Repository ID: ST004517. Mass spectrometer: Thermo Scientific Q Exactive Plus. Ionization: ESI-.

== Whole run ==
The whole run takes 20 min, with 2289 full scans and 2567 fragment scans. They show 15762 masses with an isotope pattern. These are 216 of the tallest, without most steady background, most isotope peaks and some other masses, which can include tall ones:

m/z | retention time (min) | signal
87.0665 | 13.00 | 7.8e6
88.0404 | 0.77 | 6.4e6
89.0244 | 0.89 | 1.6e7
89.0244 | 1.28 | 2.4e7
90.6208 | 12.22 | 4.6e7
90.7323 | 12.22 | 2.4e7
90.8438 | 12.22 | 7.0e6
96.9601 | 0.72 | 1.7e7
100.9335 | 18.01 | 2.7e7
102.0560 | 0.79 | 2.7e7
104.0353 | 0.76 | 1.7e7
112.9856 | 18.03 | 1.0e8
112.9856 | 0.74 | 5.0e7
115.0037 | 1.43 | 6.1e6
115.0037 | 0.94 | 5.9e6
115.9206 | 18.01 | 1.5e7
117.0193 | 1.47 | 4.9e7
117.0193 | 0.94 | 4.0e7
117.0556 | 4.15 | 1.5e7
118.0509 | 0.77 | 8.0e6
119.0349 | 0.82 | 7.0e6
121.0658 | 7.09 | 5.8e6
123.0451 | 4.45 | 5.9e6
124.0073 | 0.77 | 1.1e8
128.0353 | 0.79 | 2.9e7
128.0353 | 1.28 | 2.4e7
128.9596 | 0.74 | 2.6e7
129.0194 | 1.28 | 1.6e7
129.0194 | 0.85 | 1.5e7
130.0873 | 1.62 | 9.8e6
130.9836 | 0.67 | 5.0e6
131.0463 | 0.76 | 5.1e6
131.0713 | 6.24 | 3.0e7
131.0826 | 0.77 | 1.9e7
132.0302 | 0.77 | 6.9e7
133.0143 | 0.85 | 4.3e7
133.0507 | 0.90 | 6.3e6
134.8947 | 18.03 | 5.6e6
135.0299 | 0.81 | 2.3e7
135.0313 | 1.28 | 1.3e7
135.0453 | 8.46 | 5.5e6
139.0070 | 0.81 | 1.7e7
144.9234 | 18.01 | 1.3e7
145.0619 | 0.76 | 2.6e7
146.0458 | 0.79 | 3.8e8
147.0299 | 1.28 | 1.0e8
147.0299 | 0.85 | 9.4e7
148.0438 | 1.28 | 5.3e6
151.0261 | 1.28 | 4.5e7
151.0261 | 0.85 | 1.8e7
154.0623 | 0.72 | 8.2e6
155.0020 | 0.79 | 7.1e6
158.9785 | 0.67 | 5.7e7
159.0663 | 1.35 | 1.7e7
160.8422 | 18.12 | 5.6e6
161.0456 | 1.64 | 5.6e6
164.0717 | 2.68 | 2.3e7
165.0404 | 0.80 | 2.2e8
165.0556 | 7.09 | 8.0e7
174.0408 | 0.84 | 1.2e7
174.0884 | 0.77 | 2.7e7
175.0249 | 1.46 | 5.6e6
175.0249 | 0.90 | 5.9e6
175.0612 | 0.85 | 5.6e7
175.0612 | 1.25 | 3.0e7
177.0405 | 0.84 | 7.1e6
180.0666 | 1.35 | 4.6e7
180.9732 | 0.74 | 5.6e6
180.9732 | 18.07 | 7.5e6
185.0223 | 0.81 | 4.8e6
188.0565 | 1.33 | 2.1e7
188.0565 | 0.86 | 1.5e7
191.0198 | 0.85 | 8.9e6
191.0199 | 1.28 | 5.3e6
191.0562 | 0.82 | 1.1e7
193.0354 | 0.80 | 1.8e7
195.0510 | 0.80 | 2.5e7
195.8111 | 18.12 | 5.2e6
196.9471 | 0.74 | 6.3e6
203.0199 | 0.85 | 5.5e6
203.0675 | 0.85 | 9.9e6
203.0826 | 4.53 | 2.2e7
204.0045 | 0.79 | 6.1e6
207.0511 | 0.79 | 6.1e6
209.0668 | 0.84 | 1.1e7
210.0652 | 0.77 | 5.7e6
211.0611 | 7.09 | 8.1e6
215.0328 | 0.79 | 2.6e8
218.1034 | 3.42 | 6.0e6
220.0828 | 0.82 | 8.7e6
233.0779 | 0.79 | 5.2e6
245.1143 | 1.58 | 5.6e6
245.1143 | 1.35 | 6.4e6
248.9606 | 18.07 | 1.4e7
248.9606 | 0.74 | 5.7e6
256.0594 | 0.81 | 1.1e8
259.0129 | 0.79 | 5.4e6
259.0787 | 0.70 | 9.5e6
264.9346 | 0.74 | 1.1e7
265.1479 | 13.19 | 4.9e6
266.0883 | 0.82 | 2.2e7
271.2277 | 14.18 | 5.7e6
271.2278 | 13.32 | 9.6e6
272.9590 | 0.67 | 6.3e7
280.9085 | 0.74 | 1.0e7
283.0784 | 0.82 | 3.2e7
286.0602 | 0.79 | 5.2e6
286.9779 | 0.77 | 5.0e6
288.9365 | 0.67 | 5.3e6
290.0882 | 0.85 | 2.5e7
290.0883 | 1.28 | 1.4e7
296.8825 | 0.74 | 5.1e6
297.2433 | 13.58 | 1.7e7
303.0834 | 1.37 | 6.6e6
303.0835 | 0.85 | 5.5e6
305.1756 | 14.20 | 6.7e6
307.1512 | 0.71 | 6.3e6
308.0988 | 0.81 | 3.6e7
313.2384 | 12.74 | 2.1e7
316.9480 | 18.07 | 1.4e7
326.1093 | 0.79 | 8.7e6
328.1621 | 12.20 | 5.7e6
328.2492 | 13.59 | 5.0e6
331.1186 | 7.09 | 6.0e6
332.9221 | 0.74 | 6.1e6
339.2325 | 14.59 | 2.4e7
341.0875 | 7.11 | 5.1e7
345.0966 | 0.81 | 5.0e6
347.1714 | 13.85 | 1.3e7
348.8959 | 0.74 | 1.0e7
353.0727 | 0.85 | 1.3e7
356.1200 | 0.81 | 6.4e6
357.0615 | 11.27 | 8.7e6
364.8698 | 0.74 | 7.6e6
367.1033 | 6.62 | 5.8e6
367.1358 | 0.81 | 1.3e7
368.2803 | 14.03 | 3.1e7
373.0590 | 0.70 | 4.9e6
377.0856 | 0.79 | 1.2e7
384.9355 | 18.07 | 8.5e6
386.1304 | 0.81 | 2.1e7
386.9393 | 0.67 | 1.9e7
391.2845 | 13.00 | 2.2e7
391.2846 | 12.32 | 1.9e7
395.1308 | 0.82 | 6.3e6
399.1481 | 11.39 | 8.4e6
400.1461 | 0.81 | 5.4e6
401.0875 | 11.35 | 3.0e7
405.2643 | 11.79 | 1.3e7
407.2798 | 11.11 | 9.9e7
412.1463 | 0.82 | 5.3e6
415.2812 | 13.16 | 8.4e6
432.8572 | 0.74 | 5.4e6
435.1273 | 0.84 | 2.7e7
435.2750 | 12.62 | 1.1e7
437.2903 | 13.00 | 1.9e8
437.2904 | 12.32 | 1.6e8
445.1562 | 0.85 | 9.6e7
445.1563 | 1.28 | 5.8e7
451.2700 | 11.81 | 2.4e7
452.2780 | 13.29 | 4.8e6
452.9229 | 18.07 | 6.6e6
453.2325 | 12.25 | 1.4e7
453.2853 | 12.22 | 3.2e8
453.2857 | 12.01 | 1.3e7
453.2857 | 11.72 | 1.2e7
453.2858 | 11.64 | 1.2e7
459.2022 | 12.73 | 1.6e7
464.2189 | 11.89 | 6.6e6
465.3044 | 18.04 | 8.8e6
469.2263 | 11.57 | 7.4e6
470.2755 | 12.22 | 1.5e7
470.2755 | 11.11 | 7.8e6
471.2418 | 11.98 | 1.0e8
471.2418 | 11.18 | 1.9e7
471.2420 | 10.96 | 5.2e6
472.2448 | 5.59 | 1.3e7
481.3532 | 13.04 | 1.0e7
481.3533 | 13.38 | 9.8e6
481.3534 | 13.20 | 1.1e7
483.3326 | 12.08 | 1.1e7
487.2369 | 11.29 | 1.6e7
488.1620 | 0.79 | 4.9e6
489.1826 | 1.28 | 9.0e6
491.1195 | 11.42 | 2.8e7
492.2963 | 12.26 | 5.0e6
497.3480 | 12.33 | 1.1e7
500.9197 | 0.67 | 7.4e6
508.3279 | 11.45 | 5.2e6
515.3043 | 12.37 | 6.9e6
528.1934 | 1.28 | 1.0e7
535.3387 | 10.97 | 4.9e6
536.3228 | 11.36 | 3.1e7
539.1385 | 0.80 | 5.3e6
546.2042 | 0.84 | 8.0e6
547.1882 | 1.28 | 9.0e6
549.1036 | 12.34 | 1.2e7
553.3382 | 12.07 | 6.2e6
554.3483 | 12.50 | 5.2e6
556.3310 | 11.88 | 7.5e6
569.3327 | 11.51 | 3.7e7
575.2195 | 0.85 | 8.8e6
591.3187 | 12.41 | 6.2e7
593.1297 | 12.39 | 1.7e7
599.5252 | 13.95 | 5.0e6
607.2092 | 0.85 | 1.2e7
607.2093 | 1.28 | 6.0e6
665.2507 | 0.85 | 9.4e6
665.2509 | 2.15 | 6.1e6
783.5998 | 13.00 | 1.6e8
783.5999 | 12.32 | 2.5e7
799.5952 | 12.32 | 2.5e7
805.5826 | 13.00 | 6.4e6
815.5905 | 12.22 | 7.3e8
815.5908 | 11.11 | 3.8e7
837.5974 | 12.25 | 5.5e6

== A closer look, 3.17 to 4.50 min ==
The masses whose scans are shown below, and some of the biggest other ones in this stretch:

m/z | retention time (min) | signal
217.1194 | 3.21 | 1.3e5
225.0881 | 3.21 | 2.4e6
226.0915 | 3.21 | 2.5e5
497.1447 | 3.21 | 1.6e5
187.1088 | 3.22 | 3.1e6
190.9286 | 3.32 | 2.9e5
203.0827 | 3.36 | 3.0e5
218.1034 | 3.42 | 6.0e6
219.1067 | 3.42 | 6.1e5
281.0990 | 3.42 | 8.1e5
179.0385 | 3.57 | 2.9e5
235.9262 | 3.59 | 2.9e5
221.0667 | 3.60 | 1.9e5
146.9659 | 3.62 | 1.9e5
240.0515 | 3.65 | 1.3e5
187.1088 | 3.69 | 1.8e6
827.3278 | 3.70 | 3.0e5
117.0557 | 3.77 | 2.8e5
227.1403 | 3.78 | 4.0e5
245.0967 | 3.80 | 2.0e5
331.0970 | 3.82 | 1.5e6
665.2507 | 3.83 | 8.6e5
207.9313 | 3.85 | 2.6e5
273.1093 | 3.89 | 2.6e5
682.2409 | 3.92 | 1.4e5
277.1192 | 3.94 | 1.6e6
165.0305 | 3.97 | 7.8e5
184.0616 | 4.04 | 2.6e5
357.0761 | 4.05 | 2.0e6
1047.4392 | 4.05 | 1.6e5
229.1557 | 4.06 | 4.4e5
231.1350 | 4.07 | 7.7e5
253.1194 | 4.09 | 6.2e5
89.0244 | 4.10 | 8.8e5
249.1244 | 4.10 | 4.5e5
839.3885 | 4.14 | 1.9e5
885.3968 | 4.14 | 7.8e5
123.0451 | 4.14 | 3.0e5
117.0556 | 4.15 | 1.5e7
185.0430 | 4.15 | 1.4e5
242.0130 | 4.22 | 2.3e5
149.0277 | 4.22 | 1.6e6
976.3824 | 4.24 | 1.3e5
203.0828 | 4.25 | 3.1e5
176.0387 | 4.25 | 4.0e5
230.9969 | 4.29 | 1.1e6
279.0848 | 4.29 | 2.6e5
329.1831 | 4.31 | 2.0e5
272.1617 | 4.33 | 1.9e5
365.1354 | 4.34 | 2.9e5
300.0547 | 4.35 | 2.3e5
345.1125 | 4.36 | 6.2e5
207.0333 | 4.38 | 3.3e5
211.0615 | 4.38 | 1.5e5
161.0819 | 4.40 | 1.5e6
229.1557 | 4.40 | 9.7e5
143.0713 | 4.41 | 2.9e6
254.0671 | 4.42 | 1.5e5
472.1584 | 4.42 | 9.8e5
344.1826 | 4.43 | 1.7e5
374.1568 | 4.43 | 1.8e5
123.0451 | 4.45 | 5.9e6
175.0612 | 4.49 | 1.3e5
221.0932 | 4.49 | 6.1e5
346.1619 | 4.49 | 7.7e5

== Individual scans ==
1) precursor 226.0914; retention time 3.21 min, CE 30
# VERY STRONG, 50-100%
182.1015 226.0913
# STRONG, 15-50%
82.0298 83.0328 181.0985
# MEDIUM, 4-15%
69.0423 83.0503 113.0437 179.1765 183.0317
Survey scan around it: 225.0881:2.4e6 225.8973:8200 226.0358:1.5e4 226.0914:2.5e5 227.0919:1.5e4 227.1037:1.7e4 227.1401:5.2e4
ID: The ion is C10H13N2O4-. The selected precursor is its M+1 isotope peak.

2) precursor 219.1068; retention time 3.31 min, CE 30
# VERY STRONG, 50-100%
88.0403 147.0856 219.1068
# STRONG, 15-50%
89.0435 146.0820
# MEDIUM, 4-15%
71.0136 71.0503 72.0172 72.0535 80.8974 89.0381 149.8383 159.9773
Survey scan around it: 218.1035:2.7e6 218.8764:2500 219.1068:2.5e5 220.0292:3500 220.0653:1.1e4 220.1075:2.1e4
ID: Likely pantothenic acid, CC(C)(CO)C(O)C(=O)NCCC(=O)O (C9H17NO5, [M-H]-). Estimated probability 0.90. Class: Organooxygen compounds. The selected precursor is its M+1 isotope peak.

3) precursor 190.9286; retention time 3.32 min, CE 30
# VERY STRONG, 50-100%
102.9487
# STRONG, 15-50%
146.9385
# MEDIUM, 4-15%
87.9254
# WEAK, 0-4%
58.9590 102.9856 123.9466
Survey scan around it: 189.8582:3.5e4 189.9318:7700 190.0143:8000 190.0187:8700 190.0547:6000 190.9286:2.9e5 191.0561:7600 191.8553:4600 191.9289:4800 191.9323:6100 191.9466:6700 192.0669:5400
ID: Likely inorganic or metal-containing ion. Estimated probability 0.80.

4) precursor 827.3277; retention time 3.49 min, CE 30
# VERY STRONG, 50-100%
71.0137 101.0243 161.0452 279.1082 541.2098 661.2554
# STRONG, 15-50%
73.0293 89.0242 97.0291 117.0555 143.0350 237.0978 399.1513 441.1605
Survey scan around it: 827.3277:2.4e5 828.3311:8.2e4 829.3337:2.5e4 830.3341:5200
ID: No formula scored well. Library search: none.

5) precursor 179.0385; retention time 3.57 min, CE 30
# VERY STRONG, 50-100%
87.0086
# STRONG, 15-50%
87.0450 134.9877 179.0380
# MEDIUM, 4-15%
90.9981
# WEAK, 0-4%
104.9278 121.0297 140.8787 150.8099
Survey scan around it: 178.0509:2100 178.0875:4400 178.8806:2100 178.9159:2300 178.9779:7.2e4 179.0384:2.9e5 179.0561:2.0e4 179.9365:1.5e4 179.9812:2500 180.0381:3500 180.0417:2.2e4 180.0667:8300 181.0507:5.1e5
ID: Ion formula probably C6H11O4S-. Estimated probability 0.89.
Candidates for C5H10O2S [M+HCOO]-, with the chance of each:
- Ethyl 3-mercaptopropionate, CCOC(=O)CCS 0.29
- Ethyl (methylthio)acetate, CCOC(=O)CSC 0.04
- something else 0.67
Peak assignments:
- 87.0086 C3H3O3- loss of C3H8OS
- 87.0450 C4H7O2- loss of C2H4O2S
- 179.0380 precursor

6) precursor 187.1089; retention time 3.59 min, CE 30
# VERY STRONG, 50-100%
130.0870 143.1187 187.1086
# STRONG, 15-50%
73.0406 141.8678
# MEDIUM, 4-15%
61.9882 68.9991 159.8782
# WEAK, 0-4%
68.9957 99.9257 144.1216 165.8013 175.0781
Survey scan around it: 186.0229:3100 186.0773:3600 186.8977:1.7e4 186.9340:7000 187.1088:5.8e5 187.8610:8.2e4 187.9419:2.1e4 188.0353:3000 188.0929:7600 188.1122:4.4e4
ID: Tentatively Gly-Leu, CC(C)CC(NC(=O)CN)C(=O)O or a related isomer (C8H16N2O3, [M-H]-). Estimated probability 0.59.
Peak assignments:
- 73.0406 C2H5N2O-
- 130.0870 C6H12NO2- loss of C2H3NO
- 143.1187 C7H15N2O- loss of CO2
- 187.1086 precursor

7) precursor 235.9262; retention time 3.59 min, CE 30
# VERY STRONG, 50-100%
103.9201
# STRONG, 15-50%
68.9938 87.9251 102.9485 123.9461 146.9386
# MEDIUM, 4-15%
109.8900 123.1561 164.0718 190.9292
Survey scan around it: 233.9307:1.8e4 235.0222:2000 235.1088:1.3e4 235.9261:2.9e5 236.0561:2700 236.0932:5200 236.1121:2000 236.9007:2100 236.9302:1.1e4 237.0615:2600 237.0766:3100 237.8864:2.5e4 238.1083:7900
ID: Likely inorganic or metal-containing ion. Estimated probability 0.80.

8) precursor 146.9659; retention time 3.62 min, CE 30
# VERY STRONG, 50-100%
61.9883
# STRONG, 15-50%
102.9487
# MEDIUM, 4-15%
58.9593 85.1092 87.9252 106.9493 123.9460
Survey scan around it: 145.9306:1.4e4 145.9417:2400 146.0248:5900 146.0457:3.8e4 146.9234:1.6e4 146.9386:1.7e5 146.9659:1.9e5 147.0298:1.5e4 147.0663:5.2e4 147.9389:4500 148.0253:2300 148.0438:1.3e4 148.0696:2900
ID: Likely inorganic or metal-containing ion. This scan alone may not settle the call. Estimated probability 0.78. The spectrum may be mixed.

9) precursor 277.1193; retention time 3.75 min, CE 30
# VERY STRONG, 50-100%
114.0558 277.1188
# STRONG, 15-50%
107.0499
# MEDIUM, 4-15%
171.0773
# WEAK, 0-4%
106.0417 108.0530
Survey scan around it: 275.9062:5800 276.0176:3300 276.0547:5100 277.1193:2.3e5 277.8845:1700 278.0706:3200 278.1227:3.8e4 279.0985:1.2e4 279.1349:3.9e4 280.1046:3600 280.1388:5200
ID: [M-H]- of C14H18N2O4; probably tyrosyl-proline, NC(Cc1ccc(O)cc1)C(=O)N1CCCC1C(=O)O or a near isomer. Estimated probability 0.90. Class: Carboxylic acids and derivatives.
Peak assignments:
- 107.0499 C7H7O-
- 114.0558 C5H8NO2-
- 171.0773 C7H11N2O3-
- 277.1188 precursor

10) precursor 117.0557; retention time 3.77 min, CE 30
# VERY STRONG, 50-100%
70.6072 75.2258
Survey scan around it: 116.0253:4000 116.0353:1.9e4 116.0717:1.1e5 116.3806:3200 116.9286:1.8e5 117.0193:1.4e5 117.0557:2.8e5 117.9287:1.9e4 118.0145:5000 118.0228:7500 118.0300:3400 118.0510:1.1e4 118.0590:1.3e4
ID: The ion is C5H9O3-. This scan alone may not settle the call. Some main peaks are unassigned, so the spectrum may be mixed. The spectrum may be mixed.

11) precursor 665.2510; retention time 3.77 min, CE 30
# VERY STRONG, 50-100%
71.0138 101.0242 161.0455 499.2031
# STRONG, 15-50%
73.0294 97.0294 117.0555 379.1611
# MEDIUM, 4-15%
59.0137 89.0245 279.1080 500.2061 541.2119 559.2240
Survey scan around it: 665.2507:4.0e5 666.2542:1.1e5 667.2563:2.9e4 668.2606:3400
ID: Ion formula probably C25H45O20-. Estimated probability 0.81.
Peak assignments:
- 59.0137 C2H3O2-
- 71.0138 C3H3O2-
- 73.0294 C3H5O2-
- 89.0245 C3H5O3-
- 97.0294 C5H5O2-
- 101.0242 C4H5O3-
- 117.0555 C5H9O3-
- 161.0455 C6H9O5-
- 279.1080 C11H19O8-
- 379.1611 C16H27O10-
- 499.2031 C20H35O14-
- 541.2119 C22H37O15-
- 559.2240 C22H39O16-

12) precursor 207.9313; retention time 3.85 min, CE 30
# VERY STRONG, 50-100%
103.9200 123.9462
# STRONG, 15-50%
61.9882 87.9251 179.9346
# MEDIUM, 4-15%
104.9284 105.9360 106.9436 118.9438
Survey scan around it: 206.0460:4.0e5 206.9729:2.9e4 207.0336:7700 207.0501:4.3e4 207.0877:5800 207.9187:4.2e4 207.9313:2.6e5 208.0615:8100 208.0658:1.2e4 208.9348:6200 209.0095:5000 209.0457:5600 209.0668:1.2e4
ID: Likely inorganic or metal-containing ion. Estimated probability 0.80.

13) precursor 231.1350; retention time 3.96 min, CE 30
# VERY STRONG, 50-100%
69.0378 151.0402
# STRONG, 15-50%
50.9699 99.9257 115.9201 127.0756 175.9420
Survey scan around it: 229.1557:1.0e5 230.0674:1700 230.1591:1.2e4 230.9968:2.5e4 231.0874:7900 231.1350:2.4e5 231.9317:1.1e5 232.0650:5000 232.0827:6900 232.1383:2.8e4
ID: Ion formula probably C10H19N2O4-. Some main peaks are unassigned, so the spectrum may be mixed.

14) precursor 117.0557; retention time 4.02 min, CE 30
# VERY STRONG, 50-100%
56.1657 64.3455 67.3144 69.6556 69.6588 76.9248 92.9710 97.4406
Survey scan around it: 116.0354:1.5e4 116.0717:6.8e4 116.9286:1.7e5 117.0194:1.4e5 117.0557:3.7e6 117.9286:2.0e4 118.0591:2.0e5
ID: The ion is C5H9O3-. This scan alone may not settle the call. Some main peaks are unassigned, so the spectrum may be mixed.

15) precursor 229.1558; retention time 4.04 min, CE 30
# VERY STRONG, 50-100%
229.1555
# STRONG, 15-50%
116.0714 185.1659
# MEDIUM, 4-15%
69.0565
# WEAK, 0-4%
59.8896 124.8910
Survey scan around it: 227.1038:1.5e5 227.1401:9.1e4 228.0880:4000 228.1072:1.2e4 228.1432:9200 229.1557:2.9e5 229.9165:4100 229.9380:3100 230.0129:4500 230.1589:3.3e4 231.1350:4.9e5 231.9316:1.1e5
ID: C11H21N2O3-; most likely C11H22N2O3 as [M-H]-. No structure assigned. Estimated probability 0.90. Class: Carboxylic acids and derivatives.
Peak assignments:
- 116.0714 C5H10NO2-
- 185.1659 C10H21N2O- loss of CO2
- 229.1555 precursor

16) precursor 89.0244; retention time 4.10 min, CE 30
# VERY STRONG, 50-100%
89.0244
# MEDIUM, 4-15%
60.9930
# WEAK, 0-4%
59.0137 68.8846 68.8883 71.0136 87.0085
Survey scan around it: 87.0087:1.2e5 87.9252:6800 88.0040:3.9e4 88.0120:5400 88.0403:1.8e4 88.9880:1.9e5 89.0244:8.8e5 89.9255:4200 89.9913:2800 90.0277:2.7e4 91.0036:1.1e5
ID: Tentatively Dihydroxyacetone, O=C(CO)CO or a related isomer (C3H6O3, [M-H]-). Estimated probability 0.68.
Candidates for C3H6O3 [M-H]-, with the chance of each:
- Dihydroxyacetone, O=C(CO)CO 0.33
- Lactic acid, CC(O)C(=O)O 0.15
- 3-hydroxypropionic acid, O=C(O)CCO 0.07
- something else 0.45
Peak assignments:
- 59.0137 C2H3O2- loss of CH2O
- 60.9930 CHO3- loss of C2H4
- 71.0136 C3H3O2- loss of H2O
- 89.0244 precursor

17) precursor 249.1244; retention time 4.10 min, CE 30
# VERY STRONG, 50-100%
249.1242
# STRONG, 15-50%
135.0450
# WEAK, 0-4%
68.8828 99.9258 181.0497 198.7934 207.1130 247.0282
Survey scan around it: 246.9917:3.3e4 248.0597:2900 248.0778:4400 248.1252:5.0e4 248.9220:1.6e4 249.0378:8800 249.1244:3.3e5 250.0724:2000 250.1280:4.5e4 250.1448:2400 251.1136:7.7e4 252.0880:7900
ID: Ion formula probably C13H17N2O3-. Estimated probability 0.71.
Candidates for C13H18N2O3 [M-H]-, with the chance of each:
- Caffeoyl putrescin, NCCCCNC(=O)C=Cc1ccc(O)c(O)c1 0.23
- something else 0.77
Peak assignments:
- 135.0450 C8H7O2-
- 207.1130 C11H15N2O2- loss of C2H2O
- 249.1242 precursor

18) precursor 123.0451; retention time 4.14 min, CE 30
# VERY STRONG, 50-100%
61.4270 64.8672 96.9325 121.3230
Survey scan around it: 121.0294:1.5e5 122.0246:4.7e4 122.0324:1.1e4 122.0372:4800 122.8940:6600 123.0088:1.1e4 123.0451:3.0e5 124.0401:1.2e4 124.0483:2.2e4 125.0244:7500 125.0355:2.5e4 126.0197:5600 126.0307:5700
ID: The ion is C7H7O2-. This scan alone may not settle the call. Some main peaks are unassigned, so the spectrum may be mixed.

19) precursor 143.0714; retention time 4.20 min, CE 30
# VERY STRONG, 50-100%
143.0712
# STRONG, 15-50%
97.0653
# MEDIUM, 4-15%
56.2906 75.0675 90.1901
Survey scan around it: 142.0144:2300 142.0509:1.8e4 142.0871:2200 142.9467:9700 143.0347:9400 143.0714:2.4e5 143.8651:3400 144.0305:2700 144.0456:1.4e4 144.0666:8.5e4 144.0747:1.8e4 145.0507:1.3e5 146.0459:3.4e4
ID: The ion is C7H11O3-. This scan alone may not settle the call.

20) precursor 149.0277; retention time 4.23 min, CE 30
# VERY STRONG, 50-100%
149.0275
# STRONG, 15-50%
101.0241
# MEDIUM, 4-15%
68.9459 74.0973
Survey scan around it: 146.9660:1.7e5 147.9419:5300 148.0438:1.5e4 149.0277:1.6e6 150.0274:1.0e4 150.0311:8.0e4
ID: C5H9O3S-; most likely C5H10O3S as [M-H]-. No structure assigned. Estimated probability 0.84.
Candidates for C5H10O3S [M-H]-, with the chance of each:
- 2-hydroxy-4-(methylthio)butanoate, CSCCC(O)C(=O)O 0.41
- something else 0.59
Peak assignments:
- 101.0241 C4H5O3- loss of CH4S
- 149.0275 precursor

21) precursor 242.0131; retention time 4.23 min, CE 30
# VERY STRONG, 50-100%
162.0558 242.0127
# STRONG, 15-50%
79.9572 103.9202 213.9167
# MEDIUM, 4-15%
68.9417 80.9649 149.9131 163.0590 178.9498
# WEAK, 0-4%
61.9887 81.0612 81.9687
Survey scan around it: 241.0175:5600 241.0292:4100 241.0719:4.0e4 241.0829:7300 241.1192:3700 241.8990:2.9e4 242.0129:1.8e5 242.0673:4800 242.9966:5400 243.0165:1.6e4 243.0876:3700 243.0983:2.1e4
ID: C9H8NO5S-; most likely C9H9NO5S as [M-H]-. No structure assigned. This scan alone may not settle the call. Estimated probability 0.93.
Candidates for C9H9NO5S [M-H]-, with the chance of each:
- (6-methoxy-1H-indol-5-yl) hydrogen sulfate, COc1cc2[nH]ccc2cc1OS(=O)(=O)O 0.17
- Cn1ccc2cc(OS(=O)(=O)O)c(O)cc21 (in silico) 0.07
- something else 0.76
Peak assignments:
- 80.9649 HO3S-
- 162.0558 C9H8NO2- loss of SO3
- 242.0127 precursor

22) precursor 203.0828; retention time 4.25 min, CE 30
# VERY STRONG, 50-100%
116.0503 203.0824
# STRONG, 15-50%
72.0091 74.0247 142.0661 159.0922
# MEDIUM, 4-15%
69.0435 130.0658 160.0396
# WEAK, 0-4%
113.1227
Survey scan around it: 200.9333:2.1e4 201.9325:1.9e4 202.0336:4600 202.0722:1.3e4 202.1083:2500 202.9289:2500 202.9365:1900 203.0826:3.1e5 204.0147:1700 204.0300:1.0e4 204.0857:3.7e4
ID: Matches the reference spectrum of Tryptophan. Formula C11H12N2O2, ion [M-H]-, structure NC(Cc1c[nH]c2ccccc12)C(=O)O. Class: Organoheterocyclic compounds > Indoles and derivatives.
Peak assignments:
- 72.0091 C2H2NO2-
- 74.0247 C2H4NO2- glycinate
- 116.0503 C8H6N- (piece *c1c[nH]c2ccccc12)
- 130.0658 C9H8N- (piece *Cc1c[nH]c2ccccc12)
- 142.0661 C10H8N- loss of CH3NO2
- 159.0922 C10H11N2- loss of CO2
- 203.0824 precursor

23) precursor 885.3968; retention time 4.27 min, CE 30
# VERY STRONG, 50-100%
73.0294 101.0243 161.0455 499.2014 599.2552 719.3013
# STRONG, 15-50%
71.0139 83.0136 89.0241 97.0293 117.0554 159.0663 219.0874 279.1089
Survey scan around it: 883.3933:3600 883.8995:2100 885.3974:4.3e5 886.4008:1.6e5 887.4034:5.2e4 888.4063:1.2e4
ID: No formula scored well. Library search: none.

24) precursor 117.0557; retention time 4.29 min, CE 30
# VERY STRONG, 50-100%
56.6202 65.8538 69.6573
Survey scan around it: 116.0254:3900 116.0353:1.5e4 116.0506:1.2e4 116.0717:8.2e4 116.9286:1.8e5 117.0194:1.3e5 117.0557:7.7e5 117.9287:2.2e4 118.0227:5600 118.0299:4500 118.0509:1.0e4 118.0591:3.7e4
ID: The ion is C5H9O3-. This scan alone may not settle the call. Some main peaks are unassigned, so the spectrum may be mixed.

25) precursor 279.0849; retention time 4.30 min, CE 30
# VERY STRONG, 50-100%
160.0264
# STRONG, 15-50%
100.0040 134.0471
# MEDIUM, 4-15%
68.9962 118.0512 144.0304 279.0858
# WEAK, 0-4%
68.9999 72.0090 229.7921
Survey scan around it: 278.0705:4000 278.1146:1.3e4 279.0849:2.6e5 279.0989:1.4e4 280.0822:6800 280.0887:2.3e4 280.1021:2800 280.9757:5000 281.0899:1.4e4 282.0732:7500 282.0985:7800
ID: [M-H]- of C10H12N6O4; best candidate, uncertain: 3-hydroxy-2-(7H-purin-6-ylcarbamoylamino)butanoic acid, CC(O)C(NC(=O)Nc1ncnc2nc[nH]c12)C(=O)O. Estimated probability 0.53.
Candidates for C10H12N6O4 [M-H]-, with the chance of each:
- 3-hydroxy-2-(7H-purin-6-ylcarbamoylamino)butanoic acid, CC(O)C(NC(=O)Nc1ncnc2nc[nH]c12)C(=O)O 0.53
- CC(O)C(NC(=O)Nc1ncnc2[nH]ncc12)C(=O)O 0.05
- something else 0.42
Peak assignments:
- 100.0040 C3H2NO3-
- 118.0512 C4H8NO3-
- 134.0471 C5H4N5-
- 144.0304 C5H6NO4-
- 279.0858 precursor

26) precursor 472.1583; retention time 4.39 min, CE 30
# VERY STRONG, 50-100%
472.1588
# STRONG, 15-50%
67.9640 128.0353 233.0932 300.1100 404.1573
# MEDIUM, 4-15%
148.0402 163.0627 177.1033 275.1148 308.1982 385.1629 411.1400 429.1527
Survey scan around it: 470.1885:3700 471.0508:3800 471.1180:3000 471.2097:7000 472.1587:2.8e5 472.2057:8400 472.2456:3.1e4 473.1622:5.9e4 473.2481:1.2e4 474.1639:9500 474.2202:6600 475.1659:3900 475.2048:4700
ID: C20H22N7O7-; most likely C20H23N7O7 as [M-H]-. No structure assigned. Estimated probability 0.96.
Candidates for C20H23N7O7 [M-H]-, with the chance of each:
- N=c1nc(O)c2c([nH]1)N=CC(CNc1ccc(C(=O)NC(CCC(=O)O)C(=O)O)cc1)N2CO 0.14
- CN1C(=O)c2nc(N)nc(=O)n2CC1CNc1ccc(C(=O)NC(CCC(=O)O)C(=O)O)cc1 0.07
- Nc1nc(O)c2c(n1)NC(CNc1ccc(C(=O)NC(CCC(=O)O)C(=O)O)cc1)CN2C=O 0.04
- something else 0.75
Peak assignments:
- 128.0353 C5H6NO3-
- 148.0402 C8H6NO2-
- 163.0627 C7H7N4O-
- 177.1033 C10H13N2O-
- 233.0932 C12H13N2O3-
- 275.1148 C13H15N4O3-
- 300.1100 C14H14N5O3-
- 385.1629 C18H21N6O4- loss of C2HNO3
- 404.1573 C18H22N5O6- loss of C2N2O
- 429.1527 C19H21N6O6- loss of HNCO
- 472.1588 precursor

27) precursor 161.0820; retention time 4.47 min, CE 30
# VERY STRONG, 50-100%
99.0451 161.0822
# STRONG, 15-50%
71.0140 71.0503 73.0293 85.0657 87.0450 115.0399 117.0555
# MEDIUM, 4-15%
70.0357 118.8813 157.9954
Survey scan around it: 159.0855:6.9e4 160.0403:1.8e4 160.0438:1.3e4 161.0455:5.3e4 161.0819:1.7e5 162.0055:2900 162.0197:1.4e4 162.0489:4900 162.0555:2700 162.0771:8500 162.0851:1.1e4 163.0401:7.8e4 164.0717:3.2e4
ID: The ion is C7H13O4-. Estimated probability 1.00.
Peak assignments:
- 71.0140 C3H3O2- loss of C4H10O2
- 71.0503 C4H7O- loss of C3H6O3
- 73.0293 C3H5O2- loss of C4H8O2
- 85.0657 C5H9O- loss of C2H4O3
- 87.0450 C4H7O2- loss of C3H6O2
- 99.0451 C5H7O2- loss of C2H6O2
- 115.0399 C5H7O3- loss of C2H6O
- 117.0555 C5H9O3- loss of C2H4O
- 161.0822 precursor

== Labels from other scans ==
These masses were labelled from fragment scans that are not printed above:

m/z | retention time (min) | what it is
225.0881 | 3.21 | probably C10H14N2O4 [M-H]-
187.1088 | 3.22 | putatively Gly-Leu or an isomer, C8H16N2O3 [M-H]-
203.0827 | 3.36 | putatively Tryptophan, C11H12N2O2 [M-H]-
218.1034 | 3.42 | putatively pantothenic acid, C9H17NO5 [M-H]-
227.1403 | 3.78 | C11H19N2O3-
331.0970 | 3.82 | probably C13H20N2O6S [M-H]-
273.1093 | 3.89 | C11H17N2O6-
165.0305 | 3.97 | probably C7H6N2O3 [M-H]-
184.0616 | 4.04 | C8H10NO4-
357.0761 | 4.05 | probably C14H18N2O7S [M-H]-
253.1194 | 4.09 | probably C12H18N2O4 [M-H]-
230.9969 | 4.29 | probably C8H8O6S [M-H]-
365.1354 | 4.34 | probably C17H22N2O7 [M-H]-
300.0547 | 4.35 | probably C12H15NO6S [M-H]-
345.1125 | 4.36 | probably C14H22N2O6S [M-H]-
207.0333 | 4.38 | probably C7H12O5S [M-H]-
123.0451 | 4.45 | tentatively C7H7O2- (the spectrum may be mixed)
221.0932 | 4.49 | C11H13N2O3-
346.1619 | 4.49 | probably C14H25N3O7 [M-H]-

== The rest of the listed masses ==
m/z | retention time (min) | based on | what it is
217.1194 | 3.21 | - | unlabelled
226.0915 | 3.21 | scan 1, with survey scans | probably an isotope peak of 225.0881
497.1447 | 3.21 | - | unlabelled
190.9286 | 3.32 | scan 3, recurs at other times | probably an inorganic or metal-containing ion (perhaps background, or a peak's tail)
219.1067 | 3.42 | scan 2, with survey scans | probably an isotope peak of 218.1034
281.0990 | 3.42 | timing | probably [M+NO3]- of the molecule that gives 218.1034 (putatively pantothenic acid)
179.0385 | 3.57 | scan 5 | tentatively C6H11O4S-
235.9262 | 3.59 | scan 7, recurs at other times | probably an inorganic or metal-containing ion (perhaps background, or a peak's tail)
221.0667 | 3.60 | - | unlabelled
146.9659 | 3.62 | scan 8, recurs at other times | probably an inorganic or metal-containing ion (perhaps background, or a peak's tail)
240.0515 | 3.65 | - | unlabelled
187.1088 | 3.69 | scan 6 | tentatively Gly-Leu or an isomer, C8H16N2O3 [M-H]-
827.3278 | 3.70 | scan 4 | unlabelled
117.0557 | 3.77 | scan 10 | probably C5H9O3- (the spectrum may be mixed)
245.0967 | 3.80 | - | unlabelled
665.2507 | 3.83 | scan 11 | tentatively C25H45O20-
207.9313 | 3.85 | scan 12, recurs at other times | probably an inorganic or metal-containing ion (perhaps background, or a peak's tail)
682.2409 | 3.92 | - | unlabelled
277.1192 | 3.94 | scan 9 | likely tyrosyl-proline or an isomer, C14H18N2O4 [M-H]-
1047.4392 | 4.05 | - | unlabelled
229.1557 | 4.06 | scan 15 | probably C11H22N2O3 [M-H]-
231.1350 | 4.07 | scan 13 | tentatively C10H19N2O4- (the spectrum may be mixed)
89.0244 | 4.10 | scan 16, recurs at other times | tentatively Dihydroxyacetone or an isomer, C3H6O3 [M-H]- (perhaps background, or a peak's tail)
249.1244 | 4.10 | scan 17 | tentatively C13H17N2O3-
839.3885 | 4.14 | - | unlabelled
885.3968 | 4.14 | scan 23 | unlabelled
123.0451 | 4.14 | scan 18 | probably C7H7O2- (the spectrum may be mixed)
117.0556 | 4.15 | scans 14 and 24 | probably C5H9O3- (the spectrum may be mixed)
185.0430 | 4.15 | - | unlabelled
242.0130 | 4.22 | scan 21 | probably C9H9NO5S [M-H]-
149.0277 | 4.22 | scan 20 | probably C5H10O3S [M-H]-
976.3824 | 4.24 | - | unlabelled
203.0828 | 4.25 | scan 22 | putatively Tryptophan, C11H12N2O2 [M-H]-
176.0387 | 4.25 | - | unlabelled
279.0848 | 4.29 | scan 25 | tentatively 3-hydroxy-2-(7H-purin-6-ylcarbamoylamino)butanoic acid, C10H12N6O4 [M-H]-
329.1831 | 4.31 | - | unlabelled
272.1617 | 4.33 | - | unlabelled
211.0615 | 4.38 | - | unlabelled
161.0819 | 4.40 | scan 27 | C7H13O4-
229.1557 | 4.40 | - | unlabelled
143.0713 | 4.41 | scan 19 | probably C7H11O3-
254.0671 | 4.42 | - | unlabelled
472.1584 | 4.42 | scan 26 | probably C20H23N7O7 [M-H]-
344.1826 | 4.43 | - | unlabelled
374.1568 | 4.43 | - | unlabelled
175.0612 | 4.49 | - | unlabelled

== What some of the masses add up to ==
- At 3.42 min, 2 masses probably come from one molecule, putatively pantothenic acid (C9H17NO5): 218.1034 [M-H]- and 281.0990 [M+NO3]-.